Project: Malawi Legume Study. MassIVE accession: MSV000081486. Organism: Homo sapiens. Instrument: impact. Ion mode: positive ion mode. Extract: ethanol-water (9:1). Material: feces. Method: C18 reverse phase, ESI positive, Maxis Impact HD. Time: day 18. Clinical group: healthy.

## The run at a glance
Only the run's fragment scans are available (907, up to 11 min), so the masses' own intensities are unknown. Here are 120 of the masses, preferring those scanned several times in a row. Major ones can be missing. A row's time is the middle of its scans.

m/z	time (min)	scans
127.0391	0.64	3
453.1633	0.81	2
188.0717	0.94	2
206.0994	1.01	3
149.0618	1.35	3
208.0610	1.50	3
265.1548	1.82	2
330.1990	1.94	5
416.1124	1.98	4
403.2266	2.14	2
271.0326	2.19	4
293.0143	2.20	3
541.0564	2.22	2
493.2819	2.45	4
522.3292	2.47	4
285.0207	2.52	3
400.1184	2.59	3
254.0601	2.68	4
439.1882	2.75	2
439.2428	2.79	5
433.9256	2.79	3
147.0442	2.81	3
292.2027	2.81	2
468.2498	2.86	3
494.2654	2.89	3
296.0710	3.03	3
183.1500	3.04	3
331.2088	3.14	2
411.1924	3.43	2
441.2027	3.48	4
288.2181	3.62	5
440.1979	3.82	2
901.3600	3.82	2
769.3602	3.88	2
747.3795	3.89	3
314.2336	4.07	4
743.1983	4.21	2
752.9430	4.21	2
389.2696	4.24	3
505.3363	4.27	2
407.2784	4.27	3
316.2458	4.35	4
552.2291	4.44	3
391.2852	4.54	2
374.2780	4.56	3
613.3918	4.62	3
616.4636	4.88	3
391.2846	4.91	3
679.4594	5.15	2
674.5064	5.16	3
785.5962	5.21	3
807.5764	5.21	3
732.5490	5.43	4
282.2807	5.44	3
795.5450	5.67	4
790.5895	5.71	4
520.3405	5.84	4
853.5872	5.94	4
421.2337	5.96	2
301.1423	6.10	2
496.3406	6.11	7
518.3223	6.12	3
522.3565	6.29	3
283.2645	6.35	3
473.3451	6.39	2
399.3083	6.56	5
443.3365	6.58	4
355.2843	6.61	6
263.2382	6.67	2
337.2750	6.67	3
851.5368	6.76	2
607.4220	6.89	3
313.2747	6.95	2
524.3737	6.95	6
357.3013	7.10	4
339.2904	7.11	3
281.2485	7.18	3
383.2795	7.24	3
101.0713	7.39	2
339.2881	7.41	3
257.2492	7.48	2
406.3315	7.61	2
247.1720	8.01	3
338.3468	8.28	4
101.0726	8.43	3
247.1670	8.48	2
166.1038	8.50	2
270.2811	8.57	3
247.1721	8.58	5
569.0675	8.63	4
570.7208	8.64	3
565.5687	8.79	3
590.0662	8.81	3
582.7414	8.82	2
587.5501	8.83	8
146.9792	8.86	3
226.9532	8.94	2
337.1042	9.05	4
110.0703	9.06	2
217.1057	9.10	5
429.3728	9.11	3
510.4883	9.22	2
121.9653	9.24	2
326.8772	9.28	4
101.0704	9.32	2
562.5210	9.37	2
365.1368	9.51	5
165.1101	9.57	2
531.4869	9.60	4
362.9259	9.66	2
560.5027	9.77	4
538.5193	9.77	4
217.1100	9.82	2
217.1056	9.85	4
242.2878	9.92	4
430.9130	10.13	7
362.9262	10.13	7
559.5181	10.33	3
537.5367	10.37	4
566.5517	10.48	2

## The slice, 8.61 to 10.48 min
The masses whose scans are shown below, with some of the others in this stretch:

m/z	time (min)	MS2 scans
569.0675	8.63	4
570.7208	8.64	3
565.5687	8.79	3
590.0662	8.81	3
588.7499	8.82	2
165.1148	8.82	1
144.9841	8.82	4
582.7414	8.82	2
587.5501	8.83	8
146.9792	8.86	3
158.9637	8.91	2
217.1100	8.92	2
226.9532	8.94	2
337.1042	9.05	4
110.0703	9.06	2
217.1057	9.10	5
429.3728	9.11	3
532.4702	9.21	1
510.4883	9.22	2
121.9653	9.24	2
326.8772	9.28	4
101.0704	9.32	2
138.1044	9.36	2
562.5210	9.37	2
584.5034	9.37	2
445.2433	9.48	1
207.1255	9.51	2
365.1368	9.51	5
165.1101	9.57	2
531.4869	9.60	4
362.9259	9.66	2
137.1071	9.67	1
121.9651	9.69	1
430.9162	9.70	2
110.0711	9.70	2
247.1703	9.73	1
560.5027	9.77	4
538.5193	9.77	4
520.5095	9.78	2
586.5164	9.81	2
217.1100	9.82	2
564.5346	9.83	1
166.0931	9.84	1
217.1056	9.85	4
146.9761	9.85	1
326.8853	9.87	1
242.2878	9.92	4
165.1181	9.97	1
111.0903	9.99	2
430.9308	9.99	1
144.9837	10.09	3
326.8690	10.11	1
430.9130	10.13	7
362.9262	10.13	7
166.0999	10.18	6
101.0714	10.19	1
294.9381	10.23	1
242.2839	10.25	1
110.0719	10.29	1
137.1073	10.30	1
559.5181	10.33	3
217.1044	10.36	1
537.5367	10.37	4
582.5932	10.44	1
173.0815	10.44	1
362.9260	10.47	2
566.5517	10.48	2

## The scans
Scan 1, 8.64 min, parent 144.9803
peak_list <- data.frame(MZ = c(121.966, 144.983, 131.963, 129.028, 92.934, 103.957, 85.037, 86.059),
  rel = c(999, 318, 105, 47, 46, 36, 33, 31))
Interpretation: Reads as inorganic or metal-containing ion. Estimated probability 0.80.

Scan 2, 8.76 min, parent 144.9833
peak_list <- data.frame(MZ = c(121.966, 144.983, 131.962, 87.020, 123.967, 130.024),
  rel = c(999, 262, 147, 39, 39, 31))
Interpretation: Reads as inorganic or metal-containing ion. Estimated probability 0.80.

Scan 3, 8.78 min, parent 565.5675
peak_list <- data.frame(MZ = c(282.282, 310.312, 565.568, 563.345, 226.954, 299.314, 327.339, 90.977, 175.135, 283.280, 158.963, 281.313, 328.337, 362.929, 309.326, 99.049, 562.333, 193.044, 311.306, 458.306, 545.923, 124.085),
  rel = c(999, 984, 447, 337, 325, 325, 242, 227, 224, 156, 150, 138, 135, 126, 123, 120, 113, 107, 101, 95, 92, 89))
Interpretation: The ion is C36H73N2O2+. A better scan would help confirm this.

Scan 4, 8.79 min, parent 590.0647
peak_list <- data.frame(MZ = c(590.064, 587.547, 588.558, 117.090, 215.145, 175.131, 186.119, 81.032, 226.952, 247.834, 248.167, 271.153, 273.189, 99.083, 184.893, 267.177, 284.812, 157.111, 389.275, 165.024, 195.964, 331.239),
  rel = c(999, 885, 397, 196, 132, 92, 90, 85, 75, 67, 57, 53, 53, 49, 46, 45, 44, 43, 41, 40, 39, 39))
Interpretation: Reads as inorganic or metal-containing ion. Estimated probability 0.80.

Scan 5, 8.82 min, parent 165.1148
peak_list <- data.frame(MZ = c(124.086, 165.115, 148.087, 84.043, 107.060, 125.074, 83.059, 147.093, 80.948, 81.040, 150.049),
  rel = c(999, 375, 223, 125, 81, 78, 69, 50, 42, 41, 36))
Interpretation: Best ion formula, uncertain: C8H13N4+. A better scan would help confirm this. Estimated probability 0.59.
Peak formulas, by exact mass:
  165.115 C8H13N4+ (precursor)
  148.087 C8H10N3+
  124.086 C6H10N3+
  107.060 C6H7N2+

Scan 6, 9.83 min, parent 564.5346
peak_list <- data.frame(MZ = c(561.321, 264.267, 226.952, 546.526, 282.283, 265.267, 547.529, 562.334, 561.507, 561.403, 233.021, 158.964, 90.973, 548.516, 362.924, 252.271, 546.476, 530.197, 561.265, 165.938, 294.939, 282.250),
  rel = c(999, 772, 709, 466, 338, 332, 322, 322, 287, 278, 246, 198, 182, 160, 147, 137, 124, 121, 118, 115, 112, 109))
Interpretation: The ion is C36H70NO3+. A better scan would help confirm this. Some main peaks are unassigned, so the spectrum may be mixed.

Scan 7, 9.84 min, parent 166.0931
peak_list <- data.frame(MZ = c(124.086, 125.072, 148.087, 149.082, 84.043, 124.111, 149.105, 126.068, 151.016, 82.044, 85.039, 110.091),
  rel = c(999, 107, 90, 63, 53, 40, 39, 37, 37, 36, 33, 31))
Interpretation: No confident match or formula.

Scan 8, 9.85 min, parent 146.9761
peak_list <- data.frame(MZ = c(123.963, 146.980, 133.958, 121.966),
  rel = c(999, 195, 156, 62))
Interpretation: Reads as inorganic or metal-containing ion. Estimated probability 0.80.

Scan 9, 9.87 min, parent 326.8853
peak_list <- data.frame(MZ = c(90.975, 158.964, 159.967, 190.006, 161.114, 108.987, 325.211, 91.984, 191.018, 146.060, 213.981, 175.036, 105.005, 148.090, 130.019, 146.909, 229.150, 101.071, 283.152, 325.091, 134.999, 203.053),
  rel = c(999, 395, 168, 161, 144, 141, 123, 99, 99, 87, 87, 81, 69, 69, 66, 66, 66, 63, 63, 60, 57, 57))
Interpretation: Reads as inorganic or metal-containing ion. A better scan would help confirm this. Estimated probability 0.76.

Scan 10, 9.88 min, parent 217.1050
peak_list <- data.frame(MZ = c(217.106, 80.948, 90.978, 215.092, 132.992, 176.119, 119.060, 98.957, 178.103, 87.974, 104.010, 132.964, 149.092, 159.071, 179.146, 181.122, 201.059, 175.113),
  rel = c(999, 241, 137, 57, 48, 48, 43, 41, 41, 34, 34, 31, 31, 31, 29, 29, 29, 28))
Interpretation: Reads as inorganic or metal-containing ion. A better scan would help confirm this. Estimated probability 0.78.

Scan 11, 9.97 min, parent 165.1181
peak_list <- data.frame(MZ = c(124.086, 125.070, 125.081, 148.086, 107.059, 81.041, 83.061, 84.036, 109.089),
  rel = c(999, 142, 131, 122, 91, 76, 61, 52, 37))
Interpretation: Not annotated.

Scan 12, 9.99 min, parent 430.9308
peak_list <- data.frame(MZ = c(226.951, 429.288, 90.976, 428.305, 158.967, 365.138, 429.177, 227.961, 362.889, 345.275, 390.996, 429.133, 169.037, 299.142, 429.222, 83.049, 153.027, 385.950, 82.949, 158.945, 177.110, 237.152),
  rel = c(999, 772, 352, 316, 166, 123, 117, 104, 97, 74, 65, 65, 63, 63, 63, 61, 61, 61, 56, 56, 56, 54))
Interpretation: Reads as inorganic or metal-containing ion. A better scan would help confirm this. Estimated probability 0.74.

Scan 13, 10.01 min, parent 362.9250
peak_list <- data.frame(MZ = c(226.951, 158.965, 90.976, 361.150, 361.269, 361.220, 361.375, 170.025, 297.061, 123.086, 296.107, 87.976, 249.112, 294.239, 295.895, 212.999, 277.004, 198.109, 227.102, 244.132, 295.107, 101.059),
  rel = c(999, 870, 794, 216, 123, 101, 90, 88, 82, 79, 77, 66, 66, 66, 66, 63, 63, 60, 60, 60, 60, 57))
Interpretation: Reads as salt cluster ion. Estimated probability 0.80.

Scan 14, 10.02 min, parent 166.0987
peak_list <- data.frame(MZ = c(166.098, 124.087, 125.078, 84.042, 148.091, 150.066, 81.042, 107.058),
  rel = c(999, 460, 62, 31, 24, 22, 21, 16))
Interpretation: Best ion formula, uncertain: C8H12N3O+. A better scan would help confirm this. Estimated probability 0.70.
Peak formulas, by exact mass:
  166.098 C8H12N3O+ (precursor)
  150.066 C7H8N3O+
  124.087 C6H10N3+
Possible structures for C8H11N3O [M+H]+ (probability):
  0.05 N-(2,5-dimethylpyrimidin-4-yl)acetamide, CC(=O)Nc1nc(C)ncc1C (in silico)
  0.04 N-(2,6-dimethylpyrimidin-4-yl)acetamide, CC(=O)Nc1cc(C)nc(C)n1 (in silico)
  0.04 N-(4,6-dimethylpyrimidin-2-yl)acetamide, CC(=O)Nc1nc(C)cc(C)n1
  0.87 other

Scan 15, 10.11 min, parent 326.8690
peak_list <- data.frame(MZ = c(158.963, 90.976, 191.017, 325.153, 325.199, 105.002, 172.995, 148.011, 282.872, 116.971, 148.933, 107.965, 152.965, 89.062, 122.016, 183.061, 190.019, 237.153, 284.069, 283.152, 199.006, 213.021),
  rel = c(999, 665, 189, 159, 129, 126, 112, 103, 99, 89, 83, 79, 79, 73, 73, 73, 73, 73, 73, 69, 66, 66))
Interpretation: Reads as inorganic or metal-containing ion. A better scan would help confirm this. Estimated probability 0.77.

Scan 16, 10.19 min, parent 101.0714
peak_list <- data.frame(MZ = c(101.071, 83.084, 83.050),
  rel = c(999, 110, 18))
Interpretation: The ion is C4H9N2O+. A better scan would help confirm this.

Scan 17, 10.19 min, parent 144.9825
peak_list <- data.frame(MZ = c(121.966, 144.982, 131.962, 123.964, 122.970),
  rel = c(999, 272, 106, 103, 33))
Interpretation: Reads as inorganic or metal-containing ion. Estimated probability 0.80.

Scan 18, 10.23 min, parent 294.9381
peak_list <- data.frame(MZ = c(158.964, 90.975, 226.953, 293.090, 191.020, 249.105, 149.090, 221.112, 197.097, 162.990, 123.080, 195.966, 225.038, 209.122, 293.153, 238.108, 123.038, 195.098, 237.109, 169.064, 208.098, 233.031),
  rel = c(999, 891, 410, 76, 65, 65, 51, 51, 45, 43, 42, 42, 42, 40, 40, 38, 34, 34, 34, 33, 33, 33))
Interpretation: Reads as salt cluster ion. Estimated probability 0.80.

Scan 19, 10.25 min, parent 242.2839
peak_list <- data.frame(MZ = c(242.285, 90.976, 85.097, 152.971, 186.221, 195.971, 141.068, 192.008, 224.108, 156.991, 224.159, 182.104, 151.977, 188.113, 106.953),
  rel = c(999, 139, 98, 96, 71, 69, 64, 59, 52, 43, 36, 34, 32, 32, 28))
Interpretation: Best ion formula, uncertain: C16H36N+. A better scan would help confirm this.

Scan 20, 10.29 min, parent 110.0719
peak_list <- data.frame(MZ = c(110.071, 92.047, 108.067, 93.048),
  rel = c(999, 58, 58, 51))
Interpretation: Best ion formula, uncertain: C5H8N3+.

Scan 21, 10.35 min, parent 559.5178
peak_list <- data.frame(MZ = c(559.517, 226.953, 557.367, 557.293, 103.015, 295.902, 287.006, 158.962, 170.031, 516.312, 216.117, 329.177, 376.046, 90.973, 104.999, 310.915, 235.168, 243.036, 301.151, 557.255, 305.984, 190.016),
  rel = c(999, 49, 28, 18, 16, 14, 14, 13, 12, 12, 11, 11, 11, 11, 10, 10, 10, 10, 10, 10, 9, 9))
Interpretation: Best ion formula, uncertain: C34H68N2NaO2+. This ion alone may not settle the call.

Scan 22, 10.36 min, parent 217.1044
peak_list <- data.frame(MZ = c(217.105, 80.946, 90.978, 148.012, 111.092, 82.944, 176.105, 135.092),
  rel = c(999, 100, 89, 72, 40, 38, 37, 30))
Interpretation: Reads as inorganic or metal-containing ion. Estimated probability 0.80.

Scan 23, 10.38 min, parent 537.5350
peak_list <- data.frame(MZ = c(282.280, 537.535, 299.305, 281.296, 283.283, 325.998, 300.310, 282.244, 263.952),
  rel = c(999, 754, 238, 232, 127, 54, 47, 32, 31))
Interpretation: Tentatively N-[2-(hexadecanoylamino)ethyl]hexadecanamide, CCCCCCCCCCCCCCCC(=O)NCCNC(=O)CCCCCCCCCCCCCCC or a related isomer (C34H68N2O2, [M+H]+). Estimated probability 0.65. Class: Fatty Acyls.
Peak formulas, by exact mass:
  537.535 C34H69N2O2+ (precursor)
  299.305 C18H39N2O+
  282.280 C18H36NO+
  281.296 C18H37N2+

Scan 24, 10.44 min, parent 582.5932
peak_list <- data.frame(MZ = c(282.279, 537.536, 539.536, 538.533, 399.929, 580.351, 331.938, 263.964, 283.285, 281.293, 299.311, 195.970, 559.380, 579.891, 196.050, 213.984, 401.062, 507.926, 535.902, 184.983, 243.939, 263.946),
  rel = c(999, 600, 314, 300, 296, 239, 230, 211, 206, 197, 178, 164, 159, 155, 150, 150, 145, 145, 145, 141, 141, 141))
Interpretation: Best ion formula, uncertain: C36H76N3O2+. A better scan would help confirm this.

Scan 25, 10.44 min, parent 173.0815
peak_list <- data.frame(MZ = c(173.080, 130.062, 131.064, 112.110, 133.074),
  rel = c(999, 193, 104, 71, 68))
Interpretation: Best ion formula, uncertain: C8H13O4+.

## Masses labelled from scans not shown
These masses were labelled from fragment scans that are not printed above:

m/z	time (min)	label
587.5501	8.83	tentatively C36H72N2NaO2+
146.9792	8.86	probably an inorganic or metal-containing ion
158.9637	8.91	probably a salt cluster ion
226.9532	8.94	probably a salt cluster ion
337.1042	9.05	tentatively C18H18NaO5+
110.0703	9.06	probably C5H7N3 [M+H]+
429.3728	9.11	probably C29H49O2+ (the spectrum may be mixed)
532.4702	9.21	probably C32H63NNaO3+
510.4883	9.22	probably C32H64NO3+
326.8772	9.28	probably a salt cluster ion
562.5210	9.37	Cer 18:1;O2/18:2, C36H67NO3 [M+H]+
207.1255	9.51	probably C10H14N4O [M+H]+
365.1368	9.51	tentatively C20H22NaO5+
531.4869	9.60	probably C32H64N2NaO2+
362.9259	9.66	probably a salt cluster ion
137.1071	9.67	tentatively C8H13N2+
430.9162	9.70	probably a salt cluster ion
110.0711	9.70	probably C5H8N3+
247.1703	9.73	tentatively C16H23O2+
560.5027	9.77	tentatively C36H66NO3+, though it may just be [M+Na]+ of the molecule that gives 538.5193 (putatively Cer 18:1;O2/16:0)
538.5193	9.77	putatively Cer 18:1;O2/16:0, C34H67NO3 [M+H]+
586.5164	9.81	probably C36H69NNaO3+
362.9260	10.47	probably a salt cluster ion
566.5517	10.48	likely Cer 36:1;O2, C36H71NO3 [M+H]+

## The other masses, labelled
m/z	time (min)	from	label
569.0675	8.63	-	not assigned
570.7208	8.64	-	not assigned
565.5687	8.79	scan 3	probably C36H73N2O2+
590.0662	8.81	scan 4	probably an inorganic or metal-containing ion
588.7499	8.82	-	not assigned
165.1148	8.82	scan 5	tentatively C8H13N4+
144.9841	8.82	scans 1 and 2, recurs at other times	probably an inorganic or metal-containing ion (perhaps background, or a peak's tail)
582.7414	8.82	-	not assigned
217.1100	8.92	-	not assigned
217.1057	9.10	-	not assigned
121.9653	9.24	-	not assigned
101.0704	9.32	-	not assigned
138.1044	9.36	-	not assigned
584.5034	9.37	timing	probably [M+Na]+ of the molecule that gives 562.5210 (Cer 18:1;O2/18:2)
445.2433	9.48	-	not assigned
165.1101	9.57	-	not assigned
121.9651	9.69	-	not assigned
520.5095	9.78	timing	probably [M+H-H2O]+ of the molecule that gives 538.5193 (putatively Cer 18:1;O2/16:0)
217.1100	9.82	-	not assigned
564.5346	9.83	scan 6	probably C36H70NO3+ (the spectrum may be mixed)
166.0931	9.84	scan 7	not assigned
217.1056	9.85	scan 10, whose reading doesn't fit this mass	not assigned
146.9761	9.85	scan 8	probably an inorganic or metal-containing ion
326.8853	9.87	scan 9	probably an inorganic or metal-containing ion
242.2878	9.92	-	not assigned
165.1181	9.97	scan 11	not assigned
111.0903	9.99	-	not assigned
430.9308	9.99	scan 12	probably an inorganic or metal-containing ion
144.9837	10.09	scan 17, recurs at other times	probably an inorganic or metal-containing ion (perhaps background, or a peak's tail)
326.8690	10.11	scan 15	probably an inorganic or metal-containing ion
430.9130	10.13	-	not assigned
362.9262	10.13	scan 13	probably a salt cluster ion
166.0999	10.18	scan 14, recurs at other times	tentatively C8H12N3O+ (perhaps background, or a peak's tail)
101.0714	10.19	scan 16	probably C4H9N2O+
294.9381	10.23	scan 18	probably a salt cluster ion
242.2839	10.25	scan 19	tentatively C16H36N+
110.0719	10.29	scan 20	tentatively C5H8N3+
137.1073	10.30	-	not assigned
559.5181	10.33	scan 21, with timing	probably [M+Na]+ of the molecule that gives 537.5367 (tentatively N-[2-(hexadecanoylamino)ethyl]hexadecanamide or an isomer), usually a lab contaminant
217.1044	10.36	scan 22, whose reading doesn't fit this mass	not assigned
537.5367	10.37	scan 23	tentatively N-[2-(hexadecanoylamino)ethyl]hexadecanamide or an isomer, C34H68N2O2 [M+H]+, usually a lab contaminant
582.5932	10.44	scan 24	tentatively C36H76N3O2+
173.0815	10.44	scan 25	tentatively C8H13O4+

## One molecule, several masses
- At 9.37 min, 2 masses probably come from one molecule, Cer 18:1;O2/18:2 (C36H67NO3): 562.5210 [M+H]+ and 584.5034 [M+Na]+.
- At 9.77 min, 2 masses probably come from one molecule, putatively Cer 18:1;O2/16:0 (C34H67NO3): 538.5193 [M+H]+ and 520.5095 [M+H-H2O]+.
- At 10.37 min, 2 masses probably come from one molecule, tentatively N-[2-(hexadecanoylamino)ethyl]hexadecanamide or an isomer (C34H68N2O2), usually a lab contaminant: 537.5367 [M+H]+ and 559.5181 [M+Na]+.